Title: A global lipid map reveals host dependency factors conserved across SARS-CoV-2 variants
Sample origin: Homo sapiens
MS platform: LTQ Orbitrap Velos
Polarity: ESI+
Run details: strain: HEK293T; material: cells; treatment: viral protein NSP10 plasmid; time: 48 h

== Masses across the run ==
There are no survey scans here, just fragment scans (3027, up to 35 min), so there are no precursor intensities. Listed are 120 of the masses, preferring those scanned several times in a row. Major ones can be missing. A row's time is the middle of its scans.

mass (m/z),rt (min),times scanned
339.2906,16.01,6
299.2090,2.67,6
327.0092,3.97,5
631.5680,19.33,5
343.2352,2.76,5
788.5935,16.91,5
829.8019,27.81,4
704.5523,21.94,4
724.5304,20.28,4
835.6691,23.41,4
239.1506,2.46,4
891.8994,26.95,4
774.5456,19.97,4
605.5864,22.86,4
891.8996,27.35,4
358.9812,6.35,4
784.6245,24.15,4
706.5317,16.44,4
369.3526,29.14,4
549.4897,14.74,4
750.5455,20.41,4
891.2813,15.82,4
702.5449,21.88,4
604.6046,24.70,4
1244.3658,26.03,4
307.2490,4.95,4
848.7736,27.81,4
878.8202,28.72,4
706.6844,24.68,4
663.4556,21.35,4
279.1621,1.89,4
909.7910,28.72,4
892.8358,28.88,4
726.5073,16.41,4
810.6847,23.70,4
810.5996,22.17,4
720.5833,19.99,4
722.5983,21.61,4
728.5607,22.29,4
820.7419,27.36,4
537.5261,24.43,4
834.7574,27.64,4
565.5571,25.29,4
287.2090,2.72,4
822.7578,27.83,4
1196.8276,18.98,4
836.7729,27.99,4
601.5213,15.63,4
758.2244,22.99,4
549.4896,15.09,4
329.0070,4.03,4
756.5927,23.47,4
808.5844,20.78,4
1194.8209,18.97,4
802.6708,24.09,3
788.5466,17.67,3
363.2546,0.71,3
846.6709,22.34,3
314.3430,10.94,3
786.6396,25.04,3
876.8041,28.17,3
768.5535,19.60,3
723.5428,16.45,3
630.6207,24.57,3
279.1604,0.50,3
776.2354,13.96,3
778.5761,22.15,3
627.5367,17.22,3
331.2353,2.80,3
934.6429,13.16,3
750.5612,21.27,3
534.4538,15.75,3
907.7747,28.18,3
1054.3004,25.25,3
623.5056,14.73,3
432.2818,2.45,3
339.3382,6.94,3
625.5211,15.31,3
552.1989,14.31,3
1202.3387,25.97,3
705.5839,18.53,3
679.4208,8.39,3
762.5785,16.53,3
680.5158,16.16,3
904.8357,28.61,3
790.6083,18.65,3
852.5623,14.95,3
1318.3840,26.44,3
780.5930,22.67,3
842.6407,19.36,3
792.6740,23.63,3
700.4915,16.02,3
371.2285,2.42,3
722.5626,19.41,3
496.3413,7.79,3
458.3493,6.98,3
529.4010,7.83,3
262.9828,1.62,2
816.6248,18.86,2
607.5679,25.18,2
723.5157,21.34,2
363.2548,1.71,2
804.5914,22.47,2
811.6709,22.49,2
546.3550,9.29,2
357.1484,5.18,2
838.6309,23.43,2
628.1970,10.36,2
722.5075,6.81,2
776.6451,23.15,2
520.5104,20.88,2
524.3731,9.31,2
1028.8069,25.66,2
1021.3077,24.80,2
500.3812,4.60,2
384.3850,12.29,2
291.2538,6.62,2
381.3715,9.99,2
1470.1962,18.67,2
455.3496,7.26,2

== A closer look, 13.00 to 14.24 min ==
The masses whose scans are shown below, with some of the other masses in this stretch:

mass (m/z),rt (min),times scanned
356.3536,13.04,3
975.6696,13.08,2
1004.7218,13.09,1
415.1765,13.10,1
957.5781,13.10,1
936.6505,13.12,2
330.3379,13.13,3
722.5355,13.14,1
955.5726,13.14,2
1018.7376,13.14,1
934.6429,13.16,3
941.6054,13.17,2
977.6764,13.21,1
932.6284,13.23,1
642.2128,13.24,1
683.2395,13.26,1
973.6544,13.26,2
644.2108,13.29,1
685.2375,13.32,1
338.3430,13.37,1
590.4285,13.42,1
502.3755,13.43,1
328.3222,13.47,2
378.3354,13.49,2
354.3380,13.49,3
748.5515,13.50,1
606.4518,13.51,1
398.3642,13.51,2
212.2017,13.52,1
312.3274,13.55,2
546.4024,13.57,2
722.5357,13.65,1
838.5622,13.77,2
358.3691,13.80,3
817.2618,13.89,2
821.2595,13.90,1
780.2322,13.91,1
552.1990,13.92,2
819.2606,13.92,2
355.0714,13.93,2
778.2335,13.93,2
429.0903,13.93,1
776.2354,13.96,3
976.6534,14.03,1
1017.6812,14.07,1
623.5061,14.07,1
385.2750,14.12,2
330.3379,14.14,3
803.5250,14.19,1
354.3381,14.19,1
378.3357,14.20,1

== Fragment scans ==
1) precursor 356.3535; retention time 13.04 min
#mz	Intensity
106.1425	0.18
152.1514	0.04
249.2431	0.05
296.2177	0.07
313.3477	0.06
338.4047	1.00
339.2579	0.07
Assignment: The ion is C22H46NO2+. Some main peaks are unassigned, so the spectrum may be mixed.

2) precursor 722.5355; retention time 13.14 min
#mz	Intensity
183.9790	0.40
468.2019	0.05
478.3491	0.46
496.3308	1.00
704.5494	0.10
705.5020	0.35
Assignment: Tentative composition C38H77NO9P+. A better scan would help confirm this.

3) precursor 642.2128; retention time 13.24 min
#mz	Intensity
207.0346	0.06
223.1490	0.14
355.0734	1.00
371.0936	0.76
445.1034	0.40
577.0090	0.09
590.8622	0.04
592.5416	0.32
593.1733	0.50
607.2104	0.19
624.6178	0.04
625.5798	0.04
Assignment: Likely siloxane background ion. A better scan would help confirm this. Estimated probability 0.93.

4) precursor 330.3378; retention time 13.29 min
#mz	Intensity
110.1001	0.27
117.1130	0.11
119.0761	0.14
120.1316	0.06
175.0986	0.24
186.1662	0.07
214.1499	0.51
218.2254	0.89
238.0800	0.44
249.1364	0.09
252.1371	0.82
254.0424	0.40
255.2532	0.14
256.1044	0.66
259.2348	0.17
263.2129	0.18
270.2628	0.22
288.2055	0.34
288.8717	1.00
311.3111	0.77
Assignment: Tentative composition C20H44NO2+. Some main peaks are unassigned, so the spectrum may be mixed.

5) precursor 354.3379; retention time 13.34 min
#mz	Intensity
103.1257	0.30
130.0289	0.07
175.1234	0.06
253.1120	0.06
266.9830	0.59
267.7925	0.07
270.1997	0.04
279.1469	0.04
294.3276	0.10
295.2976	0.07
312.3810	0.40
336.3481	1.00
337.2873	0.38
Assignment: Tentative composition C22H44NO2+. Some main peaks are unassigned, so the spectrum may be mixed.

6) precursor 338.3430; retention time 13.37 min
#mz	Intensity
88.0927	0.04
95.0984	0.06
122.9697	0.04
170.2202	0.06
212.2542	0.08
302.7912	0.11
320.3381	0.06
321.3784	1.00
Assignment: The ion is C22H44NO+. A better scan would help confirm this. Some main peaks are unassigned, so the spectrum may be mixed.

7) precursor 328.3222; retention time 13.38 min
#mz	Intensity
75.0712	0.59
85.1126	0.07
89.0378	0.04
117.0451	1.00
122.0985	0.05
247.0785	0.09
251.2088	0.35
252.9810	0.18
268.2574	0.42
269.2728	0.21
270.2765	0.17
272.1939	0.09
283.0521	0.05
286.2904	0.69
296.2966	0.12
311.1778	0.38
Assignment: Tentative composition C20H42NO2+. Some main peaks are unassigned, so the spectrum may be mixed.

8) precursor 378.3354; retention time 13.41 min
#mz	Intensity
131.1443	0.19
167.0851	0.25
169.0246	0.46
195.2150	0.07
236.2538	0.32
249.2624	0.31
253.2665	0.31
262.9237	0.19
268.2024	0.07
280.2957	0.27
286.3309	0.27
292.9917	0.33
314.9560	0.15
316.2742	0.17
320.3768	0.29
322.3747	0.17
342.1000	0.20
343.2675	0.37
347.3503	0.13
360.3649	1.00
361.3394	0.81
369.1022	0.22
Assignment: The ion is C22H45NNaO2+. Another ion of the same compound would help confirm this. Some main peaks are unassigned, so the spectrum may be mixed.

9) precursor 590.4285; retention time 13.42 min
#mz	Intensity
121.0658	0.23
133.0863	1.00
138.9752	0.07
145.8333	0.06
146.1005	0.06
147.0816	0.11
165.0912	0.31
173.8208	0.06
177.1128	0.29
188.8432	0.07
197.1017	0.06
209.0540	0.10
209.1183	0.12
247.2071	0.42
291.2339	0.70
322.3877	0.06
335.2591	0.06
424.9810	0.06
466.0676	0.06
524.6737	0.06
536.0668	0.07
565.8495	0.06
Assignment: Tentatively CCCCCCCCCc1ccc(OCCOCCOCCOCCOCCOCCOCCOCCO)cc1 or a related isomer (C31H56O9, [M+NH4]+). Estimated probability 0.52.
Fragment ions:
- 121.0658 C8H9O+
- 147.0816 C10H11O+
- 165.0912 C10H13O2+
- 197.1017 C7H17O6+
- 209.1183 C12H17O3+
- 247.2071 C17H27O+
- 291.2339 C19H31O2+
Chance of each structure for C31H56O9 [M+NH4]+:
- CCCCCCCCCc1ccc(OCCOCCOCCOCCOCCOCCOCCOCCO)cc1 (0.33)
- CCC(C)CCC(CC)c1ccc(OCCOCCOCCOCCOCCOCCOCCOCCO)cc1 (0.04)
- CCCCCCC(C)(C)c1ccc(OCCOCCOCCOCCOCCOCCOCCOCCO)cc1 (0.04)
- CCCCC(CCCC)c1ccc(OCCOCCOCCOCCOCCOCCOCCOCCO)cc1 (0.03)
- not listed (0.56)

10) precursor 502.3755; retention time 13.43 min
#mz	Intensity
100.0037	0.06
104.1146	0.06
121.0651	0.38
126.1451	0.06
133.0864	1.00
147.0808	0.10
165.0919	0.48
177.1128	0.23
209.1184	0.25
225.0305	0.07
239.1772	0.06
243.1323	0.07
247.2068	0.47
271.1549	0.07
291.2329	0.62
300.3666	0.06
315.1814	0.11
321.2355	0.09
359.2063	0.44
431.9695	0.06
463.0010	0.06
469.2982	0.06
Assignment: Tentatively CCCCCCCCCc1ccc(OCCOCCOCCOCCOCCOCCO)cc1 or a related isomer (C27H48O7, [M+NH4]+). Estimated probability 0.51. Likely class: Benzene and substituted derivatives.
Fragment ions:
- 121.0651 C8H9O+
- 147.0808 C10H11O+
- 165.0919 C10H13O2+
- 209.1184 C12H17O3+
- 247.2068 C17H27O+
- 271.1549 C14H23O5+
- 315.1814 C16H27O6+
- 359.2063 C18H31O7+
Chance of each structure for C27H48O7 [M+NH4]+:
- CCCCCCCCCc1ccc(OCCOCCOCCOCCOCCOCCO)cc1 (0.37)
- CCCCCCC(C)(C)c1ccc(OCCOCCOCCOCCOCCOCCO)cc1 (0.29)
- CCC(C)CCC(CC)c1ccc(OCCOCCOCCOCCOCCOCCO)cc1 (0.04)
- not listed (0.30)

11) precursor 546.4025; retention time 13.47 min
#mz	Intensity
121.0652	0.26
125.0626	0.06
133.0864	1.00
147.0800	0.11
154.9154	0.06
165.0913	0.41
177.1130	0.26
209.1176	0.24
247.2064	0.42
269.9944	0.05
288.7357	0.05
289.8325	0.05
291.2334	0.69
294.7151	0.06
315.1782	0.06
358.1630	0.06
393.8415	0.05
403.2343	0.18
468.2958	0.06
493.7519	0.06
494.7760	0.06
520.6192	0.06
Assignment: Tentatively CCCCCCCCCc1ccc(OCCOCCOCCOCCOCCOCCOCCO)cc1 or a related isomer (C29H52O8, [M+NH4]+). Estimated probability 0.51.
Fragment ions:
- 121.0652 C8H9O+
- 147.0800 C10H11O+
- 165.0913 C10H13O2+
- 209.1176 C12H17O3+
- 247.2064 C17H27O+
- 291.2334 C19H31O2+
- 403.2343 C20H35O8+
Chance of each structure for C29H52O8 [M+NH4]+:
- CCCCCCCCCc1ccc(OCCOCCOCCOCCOCCOCCOCCO)cc1 (0.21)
- CCCCCCC(C)(C)c1ccc(OCCOCCOCCOCCOCCOCCOCCO)cc1 (0.17)
- not listed (0.62)

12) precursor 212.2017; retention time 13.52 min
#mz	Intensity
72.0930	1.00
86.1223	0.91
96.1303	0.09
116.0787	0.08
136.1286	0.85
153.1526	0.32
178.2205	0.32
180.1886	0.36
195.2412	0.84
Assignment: The ion is C13H26NO+. Some main peaks are unassigned, so the spectrum may be mixed.

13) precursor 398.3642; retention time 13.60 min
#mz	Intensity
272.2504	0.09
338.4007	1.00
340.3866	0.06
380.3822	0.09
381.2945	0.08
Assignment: The ion is C24H48NO3+. A better scan would help confirm this. Some main peaks are unassigned, so the spectrum may be mixed.

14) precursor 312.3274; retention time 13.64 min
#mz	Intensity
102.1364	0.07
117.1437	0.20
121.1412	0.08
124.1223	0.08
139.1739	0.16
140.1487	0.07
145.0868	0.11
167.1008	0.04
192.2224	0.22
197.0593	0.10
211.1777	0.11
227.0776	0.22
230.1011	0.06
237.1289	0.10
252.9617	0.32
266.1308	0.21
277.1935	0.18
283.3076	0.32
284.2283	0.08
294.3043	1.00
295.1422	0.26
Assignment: Tentative composition C20H42NO+. A better scan would help confirm this. Some main peaks are unassigned, so the spectrum may be mixed.

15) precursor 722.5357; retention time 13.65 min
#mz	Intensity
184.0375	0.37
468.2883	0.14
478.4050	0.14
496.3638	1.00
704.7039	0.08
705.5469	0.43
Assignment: Tentative composition C38H77NO9P+. A better scan would help confirm this.

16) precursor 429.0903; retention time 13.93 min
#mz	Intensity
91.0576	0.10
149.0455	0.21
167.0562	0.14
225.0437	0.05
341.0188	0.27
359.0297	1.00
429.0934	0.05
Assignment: Likely siloxane background ion. Estimated probability 0.95.

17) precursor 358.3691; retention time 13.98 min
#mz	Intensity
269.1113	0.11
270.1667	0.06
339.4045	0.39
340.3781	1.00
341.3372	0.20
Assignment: Tentative composition C22H48NO2+. A better scan would help confirm this. Some main peaks are unassigned, so the spectrum may be mixed.

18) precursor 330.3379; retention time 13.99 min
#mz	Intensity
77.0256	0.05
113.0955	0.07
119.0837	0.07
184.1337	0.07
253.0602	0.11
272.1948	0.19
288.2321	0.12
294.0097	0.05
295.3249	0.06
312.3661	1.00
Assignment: Tentative composition C20H44NO2+. Some main peaks are unassigned, so the spectrum may be mixed.

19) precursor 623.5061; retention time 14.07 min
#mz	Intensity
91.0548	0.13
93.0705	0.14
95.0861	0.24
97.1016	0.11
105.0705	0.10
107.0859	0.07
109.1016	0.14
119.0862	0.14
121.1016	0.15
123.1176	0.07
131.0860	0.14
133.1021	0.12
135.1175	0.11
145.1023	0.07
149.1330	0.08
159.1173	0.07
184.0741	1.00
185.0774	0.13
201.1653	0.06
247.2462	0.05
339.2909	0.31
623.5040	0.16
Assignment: Tentative formulas, best first: C41H67O4+ 0.80. Assuming C41H67O4+: fragment formulas: 339.2909 C21H39O3+, 201.1653 C15H21+, 159.1173 C12H15+, 149.1330 C11H17+, 145.1023 C11H13+, 135.1175 C10H15+, 133.1021 C10H13+, 131.0860 C10H11+, 123.1176 C9H15+, 121.1016 C9H13+, 119.0862 C9H11+, 109.1016 C8H13+, 107.0859 C8H11+, 105.0705 C8H9+, 97.1016 C7H13+, 95.0861 C7H11+, 93.0705 C7H9+, 91.0548 C7H7+.

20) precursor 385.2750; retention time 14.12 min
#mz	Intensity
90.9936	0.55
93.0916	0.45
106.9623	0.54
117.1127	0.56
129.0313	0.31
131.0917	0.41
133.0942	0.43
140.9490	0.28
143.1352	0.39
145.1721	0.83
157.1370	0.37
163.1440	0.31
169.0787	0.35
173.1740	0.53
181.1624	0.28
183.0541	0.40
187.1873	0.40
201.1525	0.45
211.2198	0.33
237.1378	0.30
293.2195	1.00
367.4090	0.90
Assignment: The ion is C25H37O3+. A better scan would help confirm this. Some main peaks are unassigned, so the spectrum may be mixed.

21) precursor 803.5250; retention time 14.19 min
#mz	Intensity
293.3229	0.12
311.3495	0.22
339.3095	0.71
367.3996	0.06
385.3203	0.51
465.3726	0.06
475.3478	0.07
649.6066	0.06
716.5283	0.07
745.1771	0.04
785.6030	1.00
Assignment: Tentative composition C46H76O9P+. A better scan would help confirm this. Some main peaks are unassigned, so the spectrum may be mixed.

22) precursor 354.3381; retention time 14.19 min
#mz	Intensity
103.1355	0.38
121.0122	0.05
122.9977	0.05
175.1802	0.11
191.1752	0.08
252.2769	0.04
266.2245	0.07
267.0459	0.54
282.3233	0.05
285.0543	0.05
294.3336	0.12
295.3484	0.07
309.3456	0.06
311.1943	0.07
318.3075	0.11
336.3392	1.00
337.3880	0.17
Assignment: The ion is C22H44NO2+. A better scan would help confirm this. Some main peaks are unassigned, so the spectrum may be mixed.

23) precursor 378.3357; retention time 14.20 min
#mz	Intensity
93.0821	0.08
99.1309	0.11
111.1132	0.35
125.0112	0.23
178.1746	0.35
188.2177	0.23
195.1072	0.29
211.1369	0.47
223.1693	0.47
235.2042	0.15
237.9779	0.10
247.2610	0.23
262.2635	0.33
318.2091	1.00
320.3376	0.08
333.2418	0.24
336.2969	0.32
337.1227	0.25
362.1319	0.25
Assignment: Tentative composition C22H45NNaO2+. Another ion of the same compound would help confirm this. Some main peaks are unassigned, so the spectrum may be mixed.

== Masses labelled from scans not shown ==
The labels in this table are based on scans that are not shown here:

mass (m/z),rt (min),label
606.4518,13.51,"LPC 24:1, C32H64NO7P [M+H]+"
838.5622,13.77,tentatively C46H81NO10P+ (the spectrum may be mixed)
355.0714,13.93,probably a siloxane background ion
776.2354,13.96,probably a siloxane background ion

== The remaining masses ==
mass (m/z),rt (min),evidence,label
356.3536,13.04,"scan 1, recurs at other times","probably C22H46NO2+ (the spectrum may be mixed) (perhaps background, or a peak's tail)"
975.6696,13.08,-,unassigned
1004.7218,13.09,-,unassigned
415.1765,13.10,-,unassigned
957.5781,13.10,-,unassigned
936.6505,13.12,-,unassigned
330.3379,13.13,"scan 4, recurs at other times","tentatively C20H44NO2+ (the spectrum may be mixed) (perhaps background, or a peak's tail)"
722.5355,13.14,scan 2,tentatively C38H77NO9P+
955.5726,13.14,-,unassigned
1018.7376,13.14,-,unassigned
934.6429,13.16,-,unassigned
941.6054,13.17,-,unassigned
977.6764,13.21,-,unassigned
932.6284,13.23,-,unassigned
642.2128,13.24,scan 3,probably a siloxane background ion
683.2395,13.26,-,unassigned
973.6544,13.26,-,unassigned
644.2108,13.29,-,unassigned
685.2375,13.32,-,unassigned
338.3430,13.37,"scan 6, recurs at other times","probably C22H44NO+ (the spectrum may be mixed) (perhaps background, or a peak's tail)"
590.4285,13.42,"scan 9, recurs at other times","tentatively CCCCCCCCCc1ccc(OCCOCCOCCOCCOCCOCCOCCOCCO)cc1 or an isomer, C31H56O9 [M+NH4]+, usually a lab contaminant (perhaps background, or a peak's tail)"
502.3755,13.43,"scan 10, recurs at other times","tentatively CCCCCCCCCc1ccc(OCCOCCOCCOCCOCCOCCO)cc1 or an isomer, C27H48O7 [M+NH4]+, usually a lab contaminant (perhaps background, or a peak's tail)"
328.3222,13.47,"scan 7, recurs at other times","tentatively C20H42NO2+ (the spectrum may be mixed) (perhaps background, or a peak's tail)"
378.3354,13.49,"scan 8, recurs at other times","probably C22H45NNaO2+ (the spectrum may be mixed) (perhaps background, or a peak's tail)"
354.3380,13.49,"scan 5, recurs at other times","tentatively C22H44NO2+ (the spectrum may be mixed) (perhaps background, or a peak's tail)"
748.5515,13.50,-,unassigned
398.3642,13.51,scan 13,probably C24H48NO3+ (the spectrum may be mixed)
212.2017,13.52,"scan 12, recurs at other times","probably C13H26NO+ (the spectrum may be mixed) (perhaps background, or a peak's tail)"
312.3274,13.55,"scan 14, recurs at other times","tentatively C20H42NO+ (the spectrum may be mixed) (perhaps background, or a peak's tail)"
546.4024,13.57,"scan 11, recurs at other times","tentatively CCCCCCCCCc1ccc(OCCOCCOCCOCCOCCOCCOCCO)cc1 or an isomer, C29H52O8 [M+NH4]+, usually a lab contaminant (perhaps background, or a peak's tail)"
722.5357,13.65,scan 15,tentatively C38H77NO9P+
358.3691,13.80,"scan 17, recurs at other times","tentatively C22H48NO2+ (the spectrum may be mixed) (perhaps background, or a peak's tail)"
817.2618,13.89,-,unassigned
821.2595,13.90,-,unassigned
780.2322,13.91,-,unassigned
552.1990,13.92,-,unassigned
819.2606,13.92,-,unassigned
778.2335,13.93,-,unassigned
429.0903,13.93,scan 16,probably a siloxane background ion
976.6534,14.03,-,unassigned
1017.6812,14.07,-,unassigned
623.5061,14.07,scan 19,unassigned
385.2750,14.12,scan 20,probably C25H37O3+ (the spectrum may be mixed)
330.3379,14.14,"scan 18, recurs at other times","tentatively C20H44NO2+ (the spectrum may be mixed) (perhaps background, or a peak's tail)"
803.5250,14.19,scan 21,tentatively C46H76O9P+ (the spectrum may be mixed)
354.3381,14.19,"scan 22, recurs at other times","probably C22H44NO2+ (the spectrum may be mixed) (perhaps background, or a peak's tail)"
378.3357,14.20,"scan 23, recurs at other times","tentatively C22H45NNaO2+ (the spectrum may be mixed) (perhaps background, or a peak's tail)"